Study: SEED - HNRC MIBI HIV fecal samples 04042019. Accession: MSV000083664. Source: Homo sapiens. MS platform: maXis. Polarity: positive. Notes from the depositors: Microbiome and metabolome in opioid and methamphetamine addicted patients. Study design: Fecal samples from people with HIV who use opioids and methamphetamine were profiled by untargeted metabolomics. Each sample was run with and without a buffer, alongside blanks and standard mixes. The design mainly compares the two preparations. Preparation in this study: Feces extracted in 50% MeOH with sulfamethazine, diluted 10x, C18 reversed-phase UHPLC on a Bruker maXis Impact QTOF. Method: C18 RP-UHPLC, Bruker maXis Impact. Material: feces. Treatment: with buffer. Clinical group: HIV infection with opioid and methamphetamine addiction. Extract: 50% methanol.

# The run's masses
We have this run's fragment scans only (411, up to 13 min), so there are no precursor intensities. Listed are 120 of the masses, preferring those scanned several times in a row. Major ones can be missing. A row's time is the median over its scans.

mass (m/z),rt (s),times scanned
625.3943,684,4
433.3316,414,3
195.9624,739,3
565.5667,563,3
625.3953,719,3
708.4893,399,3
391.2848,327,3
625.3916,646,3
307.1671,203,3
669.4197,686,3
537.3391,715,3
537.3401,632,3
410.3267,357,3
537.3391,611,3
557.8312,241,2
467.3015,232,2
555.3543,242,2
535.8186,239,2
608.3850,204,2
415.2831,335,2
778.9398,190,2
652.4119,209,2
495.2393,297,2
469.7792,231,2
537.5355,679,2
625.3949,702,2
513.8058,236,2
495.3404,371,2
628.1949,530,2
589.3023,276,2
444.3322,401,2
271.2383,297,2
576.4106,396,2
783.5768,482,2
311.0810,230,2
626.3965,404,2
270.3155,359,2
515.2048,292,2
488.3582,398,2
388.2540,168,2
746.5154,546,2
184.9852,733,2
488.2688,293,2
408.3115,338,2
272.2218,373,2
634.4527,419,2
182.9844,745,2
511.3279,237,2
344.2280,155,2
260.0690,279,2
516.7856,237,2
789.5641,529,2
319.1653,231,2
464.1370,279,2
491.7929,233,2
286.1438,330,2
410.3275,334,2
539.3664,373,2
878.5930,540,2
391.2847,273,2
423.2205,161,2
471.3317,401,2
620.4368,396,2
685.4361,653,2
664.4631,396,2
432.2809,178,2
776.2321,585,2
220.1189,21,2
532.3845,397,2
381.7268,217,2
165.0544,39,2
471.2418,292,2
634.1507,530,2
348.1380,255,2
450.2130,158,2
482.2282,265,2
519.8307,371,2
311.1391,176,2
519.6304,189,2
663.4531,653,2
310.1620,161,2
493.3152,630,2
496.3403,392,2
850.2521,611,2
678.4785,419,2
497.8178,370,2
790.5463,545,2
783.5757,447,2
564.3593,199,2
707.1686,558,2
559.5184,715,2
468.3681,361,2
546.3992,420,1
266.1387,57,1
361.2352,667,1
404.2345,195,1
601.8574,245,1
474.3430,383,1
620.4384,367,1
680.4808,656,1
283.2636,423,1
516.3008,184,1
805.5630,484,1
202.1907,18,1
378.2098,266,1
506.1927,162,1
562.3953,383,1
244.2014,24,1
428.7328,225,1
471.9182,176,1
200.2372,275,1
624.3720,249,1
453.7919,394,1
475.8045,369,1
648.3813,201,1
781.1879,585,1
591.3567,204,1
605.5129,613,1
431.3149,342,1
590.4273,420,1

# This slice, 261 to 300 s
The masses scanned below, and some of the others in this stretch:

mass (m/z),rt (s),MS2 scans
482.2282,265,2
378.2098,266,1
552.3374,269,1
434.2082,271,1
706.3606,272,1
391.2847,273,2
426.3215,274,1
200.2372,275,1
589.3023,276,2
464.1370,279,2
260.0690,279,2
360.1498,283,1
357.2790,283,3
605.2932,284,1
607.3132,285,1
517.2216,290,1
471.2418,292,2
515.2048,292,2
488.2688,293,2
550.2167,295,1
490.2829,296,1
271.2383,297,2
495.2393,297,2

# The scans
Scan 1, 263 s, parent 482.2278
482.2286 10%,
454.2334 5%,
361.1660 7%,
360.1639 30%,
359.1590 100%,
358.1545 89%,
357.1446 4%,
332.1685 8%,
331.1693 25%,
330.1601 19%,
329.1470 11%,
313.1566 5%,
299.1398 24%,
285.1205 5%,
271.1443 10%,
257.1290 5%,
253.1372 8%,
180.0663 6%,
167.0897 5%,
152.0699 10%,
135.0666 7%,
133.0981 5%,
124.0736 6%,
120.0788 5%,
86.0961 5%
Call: Likely formula C26H31N3O6 ([M+H]+, ion C26H32N3O6+).
Peaks:
  482.2286: C26H32N3O6+ (precursor)
  454.2334: C25H32N3O5+ loss of CO
  359.1590: C19H23N2O5+
  358.1545: C24H22O3+•
  357.1446: C19H21N2O5+
  331.1693: C23H23O2+
  330.1601: C21H20N3O+
  271.1443: C16H19N2O2+
  152.0699: C8H10NO2+
  86.0961: C5H12N+

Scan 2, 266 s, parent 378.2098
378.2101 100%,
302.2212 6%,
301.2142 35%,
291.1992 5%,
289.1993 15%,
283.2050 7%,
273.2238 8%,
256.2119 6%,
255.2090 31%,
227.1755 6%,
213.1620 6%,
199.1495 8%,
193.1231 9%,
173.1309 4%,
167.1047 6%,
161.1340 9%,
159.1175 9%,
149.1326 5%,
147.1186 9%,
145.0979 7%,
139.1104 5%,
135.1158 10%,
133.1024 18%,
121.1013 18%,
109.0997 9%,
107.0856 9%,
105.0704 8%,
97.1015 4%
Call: Fragments with one fitting formula: 121.1013 C9H13+, 107.0856 C8H11+. No formula scored well. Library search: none.

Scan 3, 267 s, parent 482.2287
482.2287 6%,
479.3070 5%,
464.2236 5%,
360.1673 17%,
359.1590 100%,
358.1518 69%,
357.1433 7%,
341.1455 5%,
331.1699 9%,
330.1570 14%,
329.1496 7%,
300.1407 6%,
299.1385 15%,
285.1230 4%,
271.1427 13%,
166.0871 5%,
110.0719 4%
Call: Likely formula C26H31N3O6 ([M+H]+, ion C26H32N3O6+). Class: Tetrapyrroles and derivatives.
Peaks:
  482.2287: C26H32N3O6+ (precursor)
  360.1673: C19H24N2O5+•
  359.1590: C19H23N2O5+
  358.1518: C19H22N2O5+•
  357.1433: C19H21N2O5+
  330.1570: C18H22N2O4+•
  329.1496: C18H21N2O4+
  299.1385: C17H19N2O3+
  285.1230: C16H17N2O3+
  271.1427: C16H19N2O2+

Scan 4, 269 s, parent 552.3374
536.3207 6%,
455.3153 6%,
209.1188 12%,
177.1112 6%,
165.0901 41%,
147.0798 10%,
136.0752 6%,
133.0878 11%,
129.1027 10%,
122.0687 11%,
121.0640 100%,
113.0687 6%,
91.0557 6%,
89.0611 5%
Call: Likely OCCOCCOCCOCCOCCOCCOCCOCCOCCOCCOc1ccccc1 (C26H46O11, [M+NH4]+).
Peaks:
  209.1188: C15H15N+•
  177.1112: C8H17O4+ (piece *CCOCCOCCOCCO)
  165.0901: C10H13O2+ (piece *CCOCCOc1ccccc1)
  147.0798: C10H11O+
  121.0640: C8H9O+ (piece *CCOc1ccccc1)
Possible structures for C26H46O11 [M+NH4]+ (probability):
  OCCOCCOCCOCCOCCOCCOCCOCCOCCOCCOc1ccccc1 (71%)
  not listed (29%)

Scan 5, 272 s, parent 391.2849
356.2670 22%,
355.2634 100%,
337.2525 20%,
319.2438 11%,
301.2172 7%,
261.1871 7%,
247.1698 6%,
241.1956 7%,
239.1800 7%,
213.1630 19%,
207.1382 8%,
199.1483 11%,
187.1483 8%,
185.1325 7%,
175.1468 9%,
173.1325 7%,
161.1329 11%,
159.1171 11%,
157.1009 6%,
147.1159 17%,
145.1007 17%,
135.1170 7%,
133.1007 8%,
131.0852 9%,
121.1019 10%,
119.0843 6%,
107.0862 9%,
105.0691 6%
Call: The ion is C24H39O4+.

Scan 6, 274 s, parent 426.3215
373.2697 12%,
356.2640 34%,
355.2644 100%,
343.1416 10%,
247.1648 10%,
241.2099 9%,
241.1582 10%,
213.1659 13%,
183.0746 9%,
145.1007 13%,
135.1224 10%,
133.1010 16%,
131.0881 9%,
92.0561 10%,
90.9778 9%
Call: The ion is C24H44NO5+.

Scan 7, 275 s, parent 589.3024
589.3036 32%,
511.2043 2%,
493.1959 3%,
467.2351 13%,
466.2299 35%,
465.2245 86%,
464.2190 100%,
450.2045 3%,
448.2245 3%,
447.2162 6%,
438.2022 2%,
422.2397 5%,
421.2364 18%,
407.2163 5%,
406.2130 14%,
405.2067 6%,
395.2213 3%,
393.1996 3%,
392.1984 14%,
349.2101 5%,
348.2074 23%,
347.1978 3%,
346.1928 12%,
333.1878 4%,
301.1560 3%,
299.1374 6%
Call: Likely formula C33H40N4O6 ([M+H]+, ion C33H41N4O6+).
Peaks:
  589.3036: C33H41N4O6+ (precursor)
  464.2190: C28H32O6+•
  447.2162: C28H31O5+
  348.2074: C24H28O2+•
  346.1928: C24H26O2+•
  299.1374: C17H19N2O3+
Possible structures for C33H40N4O6 [M+H]+ (probability):
  CC=C1C(=CC2=NC(=Cc3[nH]c(CC4NC(=O)C(CC)=C4C)c(C)c3CCC(=O)O)C(CCC(=O)O)=C2C)NC(=O)C1C (in silico) (13%)
  not listed (87%)

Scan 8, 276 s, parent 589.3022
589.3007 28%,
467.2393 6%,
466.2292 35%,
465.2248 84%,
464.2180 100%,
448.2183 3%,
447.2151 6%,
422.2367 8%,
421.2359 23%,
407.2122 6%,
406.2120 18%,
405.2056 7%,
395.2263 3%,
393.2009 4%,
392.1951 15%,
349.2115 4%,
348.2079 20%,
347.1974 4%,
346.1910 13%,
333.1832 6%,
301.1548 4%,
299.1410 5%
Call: Likely formula C33H40N4O6 ([M+H]+, ion C33H41N4O6+). Class: Tetrapyrroles and derivatives.
Peaks:
  589.3007: C33H41N4O6+ (precursor)
  447.2151: C28H31O5+
  421.2359: C27H33O4+
  406.2120: C24H28N3O3+
  405.2056: C26H29O4+
  392.1951: C23H26N3O3+
  348.2079: C24H28O2+•
  346.1910: C22H24N3O+
  333.1832: C23H25O2+
Possible structures for C33H40N4O6 [M+H]+ (probability):
  CC=C1C(=CC2=NC(=Cc3[nH]c(CC4NC(=O)C(CC)=C4C)c(C)c3CCC(=O)O)C(CCC(=O)O)=C2C)NC(=O)C1C (in silico) (13%)
  not listed (87%)

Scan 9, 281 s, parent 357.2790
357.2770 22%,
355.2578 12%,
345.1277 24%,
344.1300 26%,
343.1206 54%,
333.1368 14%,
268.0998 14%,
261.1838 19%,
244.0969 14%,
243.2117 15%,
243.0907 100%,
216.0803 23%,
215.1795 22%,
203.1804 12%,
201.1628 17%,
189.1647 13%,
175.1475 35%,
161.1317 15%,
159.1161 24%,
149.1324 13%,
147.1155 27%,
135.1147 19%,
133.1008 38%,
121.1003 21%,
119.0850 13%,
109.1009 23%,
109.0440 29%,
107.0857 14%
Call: The ion is C24H37O2+. Some main peaks are unassigned, so the spectrum may be mixed.

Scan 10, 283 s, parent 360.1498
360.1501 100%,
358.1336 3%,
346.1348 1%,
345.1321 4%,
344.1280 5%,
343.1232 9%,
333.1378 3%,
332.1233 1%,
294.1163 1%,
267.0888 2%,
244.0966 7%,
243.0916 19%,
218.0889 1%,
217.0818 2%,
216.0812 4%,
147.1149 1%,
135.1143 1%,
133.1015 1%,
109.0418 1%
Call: The ion is C25H18N3+. This scan alone may not settle the call.

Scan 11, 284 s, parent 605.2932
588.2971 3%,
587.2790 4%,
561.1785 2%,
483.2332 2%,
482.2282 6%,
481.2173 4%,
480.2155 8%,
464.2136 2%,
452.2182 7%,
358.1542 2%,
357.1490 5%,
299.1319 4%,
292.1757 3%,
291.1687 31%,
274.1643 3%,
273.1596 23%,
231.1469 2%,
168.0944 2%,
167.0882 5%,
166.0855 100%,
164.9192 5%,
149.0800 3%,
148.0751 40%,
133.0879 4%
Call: No formula scored well. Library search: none.

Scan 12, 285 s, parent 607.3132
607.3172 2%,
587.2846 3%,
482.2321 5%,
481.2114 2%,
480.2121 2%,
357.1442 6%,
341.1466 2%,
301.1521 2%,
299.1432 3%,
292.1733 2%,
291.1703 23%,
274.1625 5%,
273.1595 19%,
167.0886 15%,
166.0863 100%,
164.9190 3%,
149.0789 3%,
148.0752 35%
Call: Likely formula C33H42N4O7 ([M+H]+, ion C33H43N4O7+). Class: Tetrapyrroles and derivatives.
Peaks:
  607.3172: C33H43N4O7+ (precursor)
  482.2321: C31H32NO4+
  357.1442: C19H21N2O5+
  291.1703: C16H23N2O3+
  273.1595: C16H21N2O2+
  166.0863: C9H12NO2+
  148.0752: C9H10NO+

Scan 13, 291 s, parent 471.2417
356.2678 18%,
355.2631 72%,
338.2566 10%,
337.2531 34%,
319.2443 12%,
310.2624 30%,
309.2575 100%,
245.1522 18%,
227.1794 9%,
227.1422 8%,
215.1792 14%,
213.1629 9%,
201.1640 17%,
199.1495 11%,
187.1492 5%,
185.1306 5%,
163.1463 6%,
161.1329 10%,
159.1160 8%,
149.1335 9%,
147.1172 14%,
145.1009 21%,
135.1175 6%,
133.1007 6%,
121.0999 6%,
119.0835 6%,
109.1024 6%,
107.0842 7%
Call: Likely formula C24H38O7S ([M+H]+, ion C24H39O7S+).
Peaks:
  319.2443: C21H35S+
  309.2575: C23H33+
  245.1522: C16H21O2+
  227.1794: C17H23+
  227.1422: C16H19O+
  215.1792: C16H23+
  213.1629: C16H21+
  201.1640: C15H21+
  161.1329: C12H17+
  159.1160: C12H15+
  147.1172: C11H15+
  145.1009: C11H13+
  133.1007: C10H13+
Possible structures for C24H38O7S [M+H]+ (probability):
  CC(CCC(=O)O)C1CCC2C3CCC4CC(OS(=O)(=O)O)CCC4(C)C3CC(=O)C12C (in silico) (13%)
  not listed (87%)

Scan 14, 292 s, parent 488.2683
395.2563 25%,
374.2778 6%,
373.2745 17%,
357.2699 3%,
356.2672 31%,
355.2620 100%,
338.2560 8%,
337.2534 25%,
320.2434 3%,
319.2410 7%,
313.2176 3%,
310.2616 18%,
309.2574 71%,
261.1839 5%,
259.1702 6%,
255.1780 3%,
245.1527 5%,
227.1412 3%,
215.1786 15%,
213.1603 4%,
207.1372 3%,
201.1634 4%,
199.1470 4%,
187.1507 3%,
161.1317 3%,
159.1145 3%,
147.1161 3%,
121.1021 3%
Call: Elutes with scan 13, and together they fit one molecule, C24H38O7S, as [M+H]+ there and [M+NH4]+ here. That would make the ion C24H42NO7S+.

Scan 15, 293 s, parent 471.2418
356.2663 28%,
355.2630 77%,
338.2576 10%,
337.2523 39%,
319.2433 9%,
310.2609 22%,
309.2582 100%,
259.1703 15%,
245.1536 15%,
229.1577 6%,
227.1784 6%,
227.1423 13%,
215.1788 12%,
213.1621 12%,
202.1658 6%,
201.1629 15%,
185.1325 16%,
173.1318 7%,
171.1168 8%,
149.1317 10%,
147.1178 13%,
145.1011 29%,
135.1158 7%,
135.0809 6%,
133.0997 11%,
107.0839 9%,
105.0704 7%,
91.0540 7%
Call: Likely formula C24H38O7S ([M+H]+, ion C24H39O7S+).

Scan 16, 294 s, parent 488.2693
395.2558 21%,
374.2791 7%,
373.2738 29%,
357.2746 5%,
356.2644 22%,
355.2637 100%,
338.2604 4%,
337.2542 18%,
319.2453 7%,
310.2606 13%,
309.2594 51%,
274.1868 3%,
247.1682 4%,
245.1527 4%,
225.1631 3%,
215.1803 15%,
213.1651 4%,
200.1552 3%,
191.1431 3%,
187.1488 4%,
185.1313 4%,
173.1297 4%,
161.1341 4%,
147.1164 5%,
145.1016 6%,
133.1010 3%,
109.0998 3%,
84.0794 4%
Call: Elutes with scan 13, and the two masses fit one molecule, C24H38O7S, as [M+H]+ there and [M+NH4]+ here. So this ion is probably C24H42NO7S+.

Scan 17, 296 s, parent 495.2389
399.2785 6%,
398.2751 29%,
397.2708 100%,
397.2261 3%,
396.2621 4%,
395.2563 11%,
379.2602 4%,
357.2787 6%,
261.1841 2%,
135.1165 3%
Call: Likely formula C24H40O7S ([M+Na]+, ion C24H40NaO7S+).
Peaks:
  397.2708: C24H38NaO3+ loss of H2O4S
Possible structures for C24H40O7S [M+Na]+ (probability):
  CC(CCC(=O)O)C1CCC2C3CCC4CC(OS(=O)(=O)O)CCC4(C)C3CC(O)C12C (10%)
  deoxycholic acid 12-sulfate, CC(CCC(=O)O)C1CCC2C3CCC4CC(O)CCC4(C)C3CC(OS(=O)(=O)O)C12C (5%)
  Ursodeoxycholic acid 3-sulfate, CC(CCC(=O)O)C1CCC2C3C(O)CC4CC(OS(=O)(=O)O)CCC4(C)C3CCC12C (4%)
  not listed (81%)

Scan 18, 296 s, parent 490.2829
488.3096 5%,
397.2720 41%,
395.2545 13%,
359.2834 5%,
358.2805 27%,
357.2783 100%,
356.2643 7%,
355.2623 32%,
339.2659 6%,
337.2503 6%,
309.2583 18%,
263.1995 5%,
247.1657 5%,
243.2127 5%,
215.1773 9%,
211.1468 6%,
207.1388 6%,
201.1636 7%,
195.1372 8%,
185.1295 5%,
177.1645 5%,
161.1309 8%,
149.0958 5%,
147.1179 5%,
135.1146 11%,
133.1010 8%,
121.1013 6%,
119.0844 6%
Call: Comes out with scan 17, and the two masses fit one molecule, C24H40O7S, as [M+Na]+ there and [M+NH4]+ here. The ion is then C24H44NO7S+.

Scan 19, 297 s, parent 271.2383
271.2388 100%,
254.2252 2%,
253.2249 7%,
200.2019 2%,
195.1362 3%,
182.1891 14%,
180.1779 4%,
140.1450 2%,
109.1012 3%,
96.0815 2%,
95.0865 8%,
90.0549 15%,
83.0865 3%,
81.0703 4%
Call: Best ion formula, uncertain: C15H31N2O2+. This scan alone may not settle the call.
Peaks:
  271.2388: C15H31N2O2+ (precursor)
  182.1891: C12H24N+ loss of C3H7NO2
  109.1012: C8H13+
  96.0815: C6H10N+
  90.0549: C3H8NO2+
  81.0703: C6H9+

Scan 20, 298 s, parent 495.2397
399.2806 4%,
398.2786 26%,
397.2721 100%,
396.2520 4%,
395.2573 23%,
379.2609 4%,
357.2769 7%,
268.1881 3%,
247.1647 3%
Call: The ion is C24H40NaO7S+.

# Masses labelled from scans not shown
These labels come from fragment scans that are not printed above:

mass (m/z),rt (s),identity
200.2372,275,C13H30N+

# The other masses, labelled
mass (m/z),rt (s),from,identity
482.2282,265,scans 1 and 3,probably C26H31N3O6 [M+H]+
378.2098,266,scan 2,not assigned
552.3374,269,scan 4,"likely OCCOCCOCCOCCOCCOCCOCCOCCOCCOCCOc1ccccc1, C26H46O11 [M+NH4]+, usually a lab contaminant"
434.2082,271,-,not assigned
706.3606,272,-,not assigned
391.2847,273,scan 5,probably C24H39O4+
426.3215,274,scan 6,probably C24H44NO5+
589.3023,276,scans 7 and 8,probably C33H40N4O6 [M+H]+
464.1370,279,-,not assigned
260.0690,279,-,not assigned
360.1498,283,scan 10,probably C25H18N3+
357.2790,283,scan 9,probably C24H37O2+ (the spectrum may be mixed)
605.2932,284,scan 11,not assigned
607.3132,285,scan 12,probably C33H42N4O7 [M+H]+
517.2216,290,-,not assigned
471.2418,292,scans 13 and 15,probably C24H38O7S [M+H]+
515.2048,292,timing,probably [M+2Na-H]+ of the molecule that gives 471.2418 (C24H38O7S)
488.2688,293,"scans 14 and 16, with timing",probably [M+NH4]+ of the molecule that gives 471.2418 (C24H38O7S)
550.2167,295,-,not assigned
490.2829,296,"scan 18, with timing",probably [M+NH4]+ of the molecule that gives 495.2393 (C24H40O7S)
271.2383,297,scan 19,tentatively C15H31N2O2+
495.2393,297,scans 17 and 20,probably C24H40O7S [M+Na]+

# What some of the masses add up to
- At 292 s, 3 masses probably come from one molecule, C24H38O7S: 471.2418 [M+H]+, 488.2688 [M+NH4]+ and 515.2048 [M+2Na-H]+.
- At 297 s, 2 masses probably come from one molecule, C24H40O7S: 495.2393 [M+Na]+ and 490.2829 [M+NH4]+.